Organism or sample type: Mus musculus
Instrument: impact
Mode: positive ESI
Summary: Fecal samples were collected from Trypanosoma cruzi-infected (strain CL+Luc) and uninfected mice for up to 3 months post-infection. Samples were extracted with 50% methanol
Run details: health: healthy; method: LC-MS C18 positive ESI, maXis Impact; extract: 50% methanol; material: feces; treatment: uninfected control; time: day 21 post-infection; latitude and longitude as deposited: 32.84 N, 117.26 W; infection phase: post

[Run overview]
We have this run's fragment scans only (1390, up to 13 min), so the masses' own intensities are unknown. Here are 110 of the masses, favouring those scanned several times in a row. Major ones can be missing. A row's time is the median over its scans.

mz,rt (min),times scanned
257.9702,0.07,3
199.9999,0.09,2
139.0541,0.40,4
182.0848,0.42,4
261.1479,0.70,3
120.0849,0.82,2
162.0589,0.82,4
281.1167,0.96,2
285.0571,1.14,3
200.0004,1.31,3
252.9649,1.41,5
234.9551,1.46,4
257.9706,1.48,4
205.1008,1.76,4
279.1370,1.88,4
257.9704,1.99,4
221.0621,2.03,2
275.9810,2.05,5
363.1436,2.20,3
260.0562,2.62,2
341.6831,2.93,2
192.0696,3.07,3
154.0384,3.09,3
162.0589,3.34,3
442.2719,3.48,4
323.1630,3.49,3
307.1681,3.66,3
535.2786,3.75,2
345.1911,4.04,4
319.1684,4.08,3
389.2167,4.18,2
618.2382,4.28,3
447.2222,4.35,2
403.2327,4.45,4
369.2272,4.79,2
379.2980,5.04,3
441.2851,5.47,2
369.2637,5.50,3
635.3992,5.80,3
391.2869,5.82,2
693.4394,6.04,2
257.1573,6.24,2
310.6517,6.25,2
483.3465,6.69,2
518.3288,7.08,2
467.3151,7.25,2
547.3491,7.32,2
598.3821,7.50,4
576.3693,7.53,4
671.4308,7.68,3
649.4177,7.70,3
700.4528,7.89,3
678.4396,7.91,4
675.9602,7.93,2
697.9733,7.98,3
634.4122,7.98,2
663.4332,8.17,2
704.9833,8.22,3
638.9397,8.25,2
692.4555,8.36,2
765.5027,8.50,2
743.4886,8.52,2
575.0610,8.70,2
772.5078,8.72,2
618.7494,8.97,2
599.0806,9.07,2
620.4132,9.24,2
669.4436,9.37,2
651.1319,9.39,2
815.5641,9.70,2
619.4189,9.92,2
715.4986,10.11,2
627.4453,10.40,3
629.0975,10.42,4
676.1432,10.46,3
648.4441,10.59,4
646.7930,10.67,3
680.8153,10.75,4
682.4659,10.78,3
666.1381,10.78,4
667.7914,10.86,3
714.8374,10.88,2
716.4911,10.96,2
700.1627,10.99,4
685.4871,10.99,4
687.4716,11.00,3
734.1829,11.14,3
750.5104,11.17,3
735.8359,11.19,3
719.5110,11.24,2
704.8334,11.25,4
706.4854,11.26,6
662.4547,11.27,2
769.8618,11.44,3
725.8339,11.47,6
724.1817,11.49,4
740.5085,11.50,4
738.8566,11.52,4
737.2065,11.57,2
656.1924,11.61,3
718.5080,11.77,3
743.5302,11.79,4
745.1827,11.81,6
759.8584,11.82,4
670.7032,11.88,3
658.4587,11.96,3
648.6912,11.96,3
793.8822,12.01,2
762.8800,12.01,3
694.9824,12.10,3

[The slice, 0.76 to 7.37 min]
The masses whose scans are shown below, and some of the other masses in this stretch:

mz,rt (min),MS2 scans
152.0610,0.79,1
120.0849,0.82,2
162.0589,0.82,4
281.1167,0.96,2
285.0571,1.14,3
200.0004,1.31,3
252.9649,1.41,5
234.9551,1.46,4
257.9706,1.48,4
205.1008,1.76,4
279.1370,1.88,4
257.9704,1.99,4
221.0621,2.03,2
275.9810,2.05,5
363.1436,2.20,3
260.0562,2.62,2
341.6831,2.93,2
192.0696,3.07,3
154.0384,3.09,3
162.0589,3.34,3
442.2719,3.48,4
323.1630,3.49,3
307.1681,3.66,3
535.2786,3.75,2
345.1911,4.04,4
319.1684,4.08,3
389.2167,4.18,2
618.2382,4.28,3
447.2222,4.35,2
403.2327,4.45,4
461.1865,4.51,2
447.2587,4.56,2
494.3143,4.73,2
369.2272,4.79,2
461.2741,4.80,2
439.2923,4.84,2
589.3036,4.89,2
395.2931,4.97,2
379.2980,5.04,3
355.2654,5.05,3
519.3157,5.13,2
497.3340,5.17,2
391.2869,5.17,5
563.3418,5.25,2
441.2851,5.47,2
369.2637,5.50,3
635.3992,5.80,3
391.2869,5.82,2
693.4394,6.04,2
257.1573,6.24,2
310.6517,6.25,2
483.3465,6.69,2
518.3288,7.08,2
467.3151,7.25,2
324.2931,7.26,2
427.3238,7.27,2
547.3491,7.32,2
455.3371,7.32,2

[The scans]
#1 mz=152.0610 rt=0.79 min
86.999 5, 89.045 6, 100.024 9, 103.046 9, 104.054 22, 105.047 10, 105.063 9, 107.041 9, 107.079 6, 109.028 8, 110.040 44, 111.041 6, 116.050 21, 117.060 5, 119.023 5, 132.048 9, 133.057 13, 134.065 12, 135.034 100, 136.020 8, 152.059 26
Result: Mass differences fit NH3 to 135.034. No confident formula. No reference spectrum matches.

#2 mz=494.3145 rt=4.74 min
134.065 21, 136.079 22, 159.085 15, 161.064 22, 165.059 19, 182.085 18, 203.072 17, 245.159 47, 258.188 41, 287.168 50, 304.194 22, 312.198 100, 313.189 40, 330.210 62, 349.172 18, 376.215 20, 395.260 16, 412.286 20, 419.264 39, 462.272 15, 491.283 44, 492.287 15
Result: Tentative composition C27H44NO7+. This spectrum alone may not be enough to confirm it.

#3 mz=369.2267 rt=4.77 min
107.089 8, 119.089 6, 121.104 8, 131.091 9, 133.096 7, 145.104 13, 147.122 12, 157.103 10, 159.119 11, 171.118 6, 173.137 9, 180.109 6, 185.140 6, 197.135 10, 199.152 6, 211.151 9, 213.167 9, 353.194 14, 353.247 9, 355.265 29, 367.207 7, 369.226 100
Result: Composition C18H34NaO6+; not identified further. This ion alone may not settle the call.

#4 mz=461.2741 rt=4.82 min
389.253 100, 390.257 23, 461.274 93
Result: Ion C21H42NaO9+, likely [M+Na]+ of C21H42O9; structure open.
Ranked candidates for C21H42O9 [M+Na]+:
- CC(O)COC(C)COC(C)COC(C)COC(C)COC(C)COCCC(=O)O: 24%
- CC(O)COC(C)COC(C)COC(C)COC(C)COC(C)COC(C)C(=O)O (in silico): 11%
- other: 65%

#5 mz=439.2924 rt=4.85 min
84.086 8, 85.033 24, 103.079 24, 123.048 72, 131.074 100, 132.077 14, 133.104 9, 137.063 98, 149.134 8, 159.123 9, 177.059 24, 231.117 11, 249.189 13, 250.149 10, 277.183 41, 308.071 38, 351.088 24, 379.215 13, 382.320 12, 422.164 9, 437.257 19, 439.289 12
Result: Appears at about the same time as scan 4, and together they fit one molecule, C21H42O9, as [M+Na]+ there and [M+H]+ here. The ion is then C21H43O9+.

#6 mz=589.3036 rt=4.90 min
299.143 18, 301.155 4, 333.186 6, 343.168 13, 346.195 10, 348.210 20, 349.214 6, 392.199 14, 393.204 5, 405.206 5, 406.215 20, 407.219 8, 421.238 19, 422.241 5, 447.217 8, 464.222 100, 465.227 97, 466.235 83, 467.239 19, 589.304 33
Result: Ion C33H41N4O6+, likely [M+H]+ of C33H40N4O6; structure open. Class: Tetrapyrroles and derivatives.
Ranked candidates for C33H40N4O6 [M+H]+:
- CC=C1C(=CC2=NC(=Cc3[nH]c(CC4NC(=O)C(CC)=C4C)c(C)c3CCC(=O)O)C(CCC(=O)O)=C2C)NC(=O)C1C (in silico): 13%
- other: 87%
Assigned peaks:
- 346.195 C22H24N3O+
- 348.210 C22H26N3O+
- 392.199 C23H26N3O3+
- 406.215 C24H28N3O3+
- 447.217 C28H31O5+
- 465.227 C28H33O6+
- 466.235 C26H32N3O5+
- 589.304 precursor

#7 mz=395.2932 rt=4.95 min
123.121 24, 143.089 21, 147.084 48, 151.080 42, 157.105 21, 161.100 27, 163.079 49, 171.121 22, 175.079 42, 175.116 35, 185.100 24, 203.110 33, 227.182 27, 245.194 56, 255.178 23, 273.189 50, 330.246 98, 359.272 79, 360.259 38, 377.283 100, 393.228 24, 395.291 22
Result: Mass differences fit H2O to 377.283, 2 H2O to 359.272. No confident formula. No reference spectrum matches.

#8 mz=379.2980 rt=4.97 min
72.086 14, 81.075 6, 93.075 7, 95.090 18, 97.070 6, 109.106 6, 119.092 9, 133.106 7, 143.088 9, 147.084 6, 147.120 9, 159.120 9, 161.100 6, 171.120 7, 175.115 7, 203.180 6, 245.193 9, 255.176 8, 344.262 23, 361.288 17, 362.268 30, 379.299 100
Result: Tentative composition C22H39N2O3+.

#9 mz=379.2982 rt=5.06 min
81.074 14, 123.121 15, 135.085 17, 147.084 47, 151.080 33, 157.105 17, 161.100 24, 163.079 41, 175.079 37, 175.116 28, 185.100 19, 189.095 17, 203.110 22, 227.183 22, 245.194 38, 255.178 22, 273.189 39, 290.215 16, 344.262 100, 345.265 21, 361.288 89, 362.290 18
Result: Tentative composition C22H39N2O3+. Much of the strong signal is not assigned to this ion.

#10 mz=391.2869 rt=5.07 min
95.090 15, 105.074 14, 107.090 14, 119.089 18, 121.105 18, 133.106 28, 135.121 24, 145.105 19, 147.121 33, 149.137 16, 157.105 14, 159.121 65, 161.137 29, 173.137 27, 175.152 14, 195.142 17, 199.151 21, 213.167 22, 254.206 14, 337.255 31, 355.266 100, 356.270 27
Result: Composition C24H39O4+; not identified further. A better scan would help confirm this. Much of the strong signal is not assigned to this ion.

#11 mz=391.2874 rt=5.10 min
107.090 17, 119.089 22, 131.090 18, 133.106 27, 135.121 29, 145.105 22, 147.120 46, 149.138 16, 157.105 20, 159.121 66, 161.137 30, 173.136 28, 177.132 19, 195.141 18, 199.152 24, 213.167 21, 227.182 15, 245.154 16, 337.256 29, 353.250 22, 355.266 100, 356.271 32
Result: Composition C24H39O4+; not identified further. A better scan would help confirm this. Much of the strong signal is not assigned to this ion.

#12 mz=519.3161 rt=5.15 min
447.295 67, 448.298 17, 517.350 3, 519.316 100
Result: Ion C24H48NaO10+, likely [M+Na]+ of C24H48O10; structure open. Class: Carboxylic acids and derivatives.
Ranked candidates for C24H48O10 [M+Na]+:
- CC(O)COC(C)COC(C)COC(C)COC(C)COC(C)COC(C)COCCC(=O)O: 22%
- CC(O)COC(C)COC(C)COC(C)COC(C)COC(C)COC(C)COC(C)C(=O)O (in silico): 4%
- CCCCCCCOCCOCCOCCOCCOCCOCCOCCOCCC(=O)O: 3%
- CC(CO)OCC(C)OCC(C)OCC(C)OCC(C)OCC(C)OCC(C)OCCC(=O)O (in silico): 3%
- other: 68%

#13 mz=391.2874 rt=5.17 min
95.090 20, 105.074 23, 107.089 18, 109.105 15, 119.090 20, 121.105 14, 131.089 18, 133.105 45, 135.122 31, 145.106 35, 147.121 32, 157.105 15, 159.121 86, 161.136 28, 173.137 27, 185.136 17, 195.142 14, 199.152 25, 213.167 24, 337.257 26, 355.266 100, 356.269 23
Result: Composition C24H39O4+; not identified further. A better scan would help confirm this. Much of the strong signal is not assigned to this ion.

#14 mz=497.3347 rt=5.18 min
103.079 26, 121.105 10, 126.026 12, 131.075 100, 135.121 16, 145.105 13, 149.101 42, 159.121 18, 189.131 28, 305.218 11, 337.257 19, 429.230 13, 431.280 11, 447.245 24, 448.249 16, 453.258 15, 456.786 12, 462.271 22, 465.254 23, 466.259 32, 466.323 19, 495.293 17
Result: Appears at about the same time as scan 12, and together they fit one molecule, C24H48O10, as [M+Na]+ there and [M+H]+ here. The ion is then C24H49O10+.

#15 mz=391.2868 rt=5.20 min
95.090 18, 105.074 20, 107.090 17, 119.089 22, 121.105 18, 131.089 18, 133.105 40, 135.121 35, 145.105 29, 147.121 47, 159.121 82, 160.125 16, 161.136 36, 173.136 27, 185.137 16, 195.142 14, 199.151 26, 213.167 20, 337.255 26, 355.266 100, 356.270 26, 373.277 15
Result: Composition C24H39O4+; not identified further. A better scan would help confirm this. Much of the strong signal is not assigned to this ion.

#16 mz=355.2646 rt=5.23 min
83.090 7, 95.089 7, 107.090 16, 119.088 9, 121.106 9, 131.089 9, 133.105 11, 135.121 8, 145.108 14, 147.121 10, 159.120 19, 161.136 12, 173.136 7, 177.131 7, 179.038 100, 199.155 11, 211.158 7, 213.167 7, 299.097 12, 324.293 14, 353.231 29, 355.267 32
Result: Ion C24H35O2+, likely [M+H-2H2O]+ of C24H38O4; structure open. Much of the strong signal is not assigned to this ion.

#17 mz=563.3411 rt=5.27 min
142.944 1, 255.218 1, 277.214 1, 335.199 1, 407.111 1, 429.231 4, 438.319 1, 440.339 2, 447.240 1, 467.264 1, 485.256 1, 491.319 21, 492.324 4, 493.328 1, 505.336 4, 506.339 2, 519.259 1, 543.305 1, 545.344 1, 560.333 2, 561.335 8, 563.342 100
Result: Tentative composition C27H51N2O8S+. A better scan would help confirm this.
Ranked candidates for C27H50N2O8S [M+H]+:
- C[N+](C)(C)CC(CC(=O)[O-])OC(=O)CCCCCCCC=CCCCCCCCC(=O)NCCS(=O)(=O)O (in silico): 10%
- other: 90%
Assigned peaks:
- 277.214 C13H29N2O4+
- 335.199 C15H31N2O4S+
- 440.339 C25H46NO5+
- 447.240 C22H39O7S+
- 467.264 C24H39N2O5S+
- 485.256 C25H41O7S+
- 505.336 C25H49N2O6S+

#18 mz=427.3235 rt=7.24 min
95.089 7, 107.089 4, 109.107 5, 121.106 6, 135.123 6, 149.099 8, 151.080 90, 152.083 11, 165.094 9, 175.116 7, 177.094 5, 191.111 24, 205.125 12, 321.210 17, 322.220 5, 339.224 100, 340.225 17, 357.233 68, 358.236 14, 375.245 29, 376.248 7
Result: Tentative composition C28H43O3+. Much of the strong signal is not assigned to this ion.

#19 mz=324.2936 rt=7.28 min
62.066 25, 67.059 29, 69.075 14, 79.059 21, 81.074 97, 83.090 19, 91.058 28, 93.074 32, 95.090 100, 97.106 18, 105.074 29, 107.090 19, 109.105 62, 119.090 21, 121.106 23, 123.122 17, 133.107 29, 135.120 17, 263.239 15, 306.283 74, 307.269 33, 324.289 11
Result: Tentative composition C20H38NO2+. A better scan would help confirm this. Much of the strong signal is not assigned to this ion.

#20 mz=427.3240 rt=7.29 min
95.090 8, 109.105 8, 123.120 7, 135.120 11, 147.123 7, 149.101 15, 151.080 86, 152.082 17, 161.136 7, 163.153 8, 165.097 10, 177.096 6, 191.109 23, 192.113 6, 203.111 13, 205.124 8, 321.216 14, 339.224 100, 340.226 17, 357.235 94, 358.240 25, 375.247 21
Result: Tentative composition C28H43O3+. Much of the strong signal is not assigned to this ion.

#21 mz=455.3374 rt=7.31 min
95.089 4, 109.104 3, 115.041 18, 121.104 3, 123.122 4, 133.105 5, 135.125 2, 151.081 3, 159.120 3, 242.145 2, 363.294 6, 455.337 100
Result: Tentative composition C24H48NaO6+. A better scan would help confirm this.

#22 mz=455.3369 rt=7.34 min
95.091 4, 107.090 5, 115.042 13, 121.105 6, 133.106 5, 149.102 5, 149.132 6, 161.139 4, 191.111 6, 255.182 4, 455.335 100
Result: Tentative composition C24H48NaO6+. A better scan would help confirm this.

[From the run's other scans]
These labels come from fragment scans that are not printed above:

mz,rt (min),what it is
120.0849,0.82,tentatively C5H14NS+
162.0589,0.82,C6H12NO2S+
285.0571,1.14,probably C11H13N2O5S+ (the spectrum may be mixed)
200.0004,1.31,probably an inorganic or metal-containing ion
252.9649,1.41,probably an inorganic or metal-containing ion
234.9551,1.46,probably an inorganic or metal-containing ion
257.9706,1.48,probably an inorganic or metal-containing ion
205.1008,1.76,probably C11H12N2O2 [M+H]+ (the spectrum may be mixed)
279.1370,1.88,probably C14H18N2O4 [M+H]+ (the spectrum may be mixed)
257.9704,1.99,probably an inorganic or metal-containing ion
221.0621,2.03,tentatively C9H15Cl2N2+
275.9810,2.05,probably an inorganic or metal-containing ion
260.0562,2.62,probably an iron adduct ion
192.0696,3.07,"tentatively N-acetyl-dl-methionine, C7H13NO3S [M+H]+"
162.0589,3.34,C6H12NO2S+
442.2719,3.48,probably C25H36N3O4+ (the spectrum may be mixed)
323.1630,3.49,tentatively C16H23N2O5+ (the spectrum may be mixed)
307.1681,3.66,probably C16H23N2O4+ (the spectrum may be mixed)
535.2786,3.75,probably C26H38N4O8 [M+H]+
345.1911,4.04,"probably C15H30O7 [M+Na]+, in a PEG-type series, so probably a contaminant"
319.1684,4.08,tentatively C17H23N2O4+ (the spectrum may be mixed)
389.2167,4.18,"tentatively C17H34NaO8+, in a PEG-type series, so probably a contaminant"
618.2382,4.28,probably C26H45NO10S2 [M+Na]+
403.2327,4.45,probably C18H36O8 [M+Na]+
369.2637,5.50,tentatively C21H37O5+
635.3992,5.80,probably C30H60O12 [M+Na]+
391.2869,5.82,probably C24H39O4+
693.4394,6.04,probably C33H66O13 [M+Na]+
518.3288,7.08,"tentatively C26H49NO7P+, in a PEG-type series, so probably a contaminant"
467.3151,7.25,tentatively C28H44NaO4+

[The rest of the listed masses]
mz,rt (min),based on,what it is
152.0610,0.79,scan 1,not assigned
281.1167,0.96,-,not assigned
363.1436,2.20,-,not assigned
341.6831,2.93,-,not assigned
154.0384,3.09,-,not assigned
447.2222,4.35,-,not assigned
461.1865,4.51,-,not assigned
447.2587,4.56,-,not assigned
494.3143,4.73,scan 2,tentatively C27H44NO7+
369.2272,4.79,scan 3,probably C18H34NaO6+
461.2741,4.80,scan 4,probably C21H42O9 [M+Na]+
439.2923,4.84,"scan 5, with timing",probably [M+H]+ of the molecule that gives 461.2741 (C21H42O9)
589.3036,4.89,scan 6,probably C33H40N4O6 [M+H]+
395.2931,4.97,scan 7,not assigned
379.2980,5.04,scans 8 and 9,tentatively C22H39N2O3+
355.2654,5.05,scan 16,probably C24H38O4 [M+H-2H2O]+ (the spectrum may be mixed)
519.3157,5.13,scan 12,probably C24H48O10 [M+Na]+
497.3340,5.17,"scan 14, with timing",probably [M+H]+ of the molecule that gives 519.3157 (C24H48O10)
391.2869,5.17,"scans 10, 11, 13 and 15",probably C24H39O4+ (the spectrum may be mixed)
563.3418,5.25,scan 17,tentatively C27H51N2O8S+
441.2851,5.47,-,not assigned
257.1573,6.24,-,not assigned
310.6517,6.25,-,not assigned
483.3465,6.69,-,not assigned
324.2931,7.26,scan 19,tentatively C20H38NO2+ (the spectrum may be mixed)
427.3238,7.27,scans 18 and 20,tentatively C28H43O3+ (the spectrum may be mixed)
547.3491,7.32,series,"likely an ethoxylated polymer, in a series 44.026 Da apart in neutral mass"
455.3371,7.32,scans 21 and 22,tentatively C24H48NaO6+

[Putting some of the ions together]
- At 4.80 min, 2 masses probably come from one molecule, C21H42O9: 461.2741 [M+Na]+ and 439.2923 [M+H]+.
- At 5.13 min, 2 masses probably come from one molecule, C24H48O10: 519.3157 [M+Na]+ and 497.3340 [M+H]+.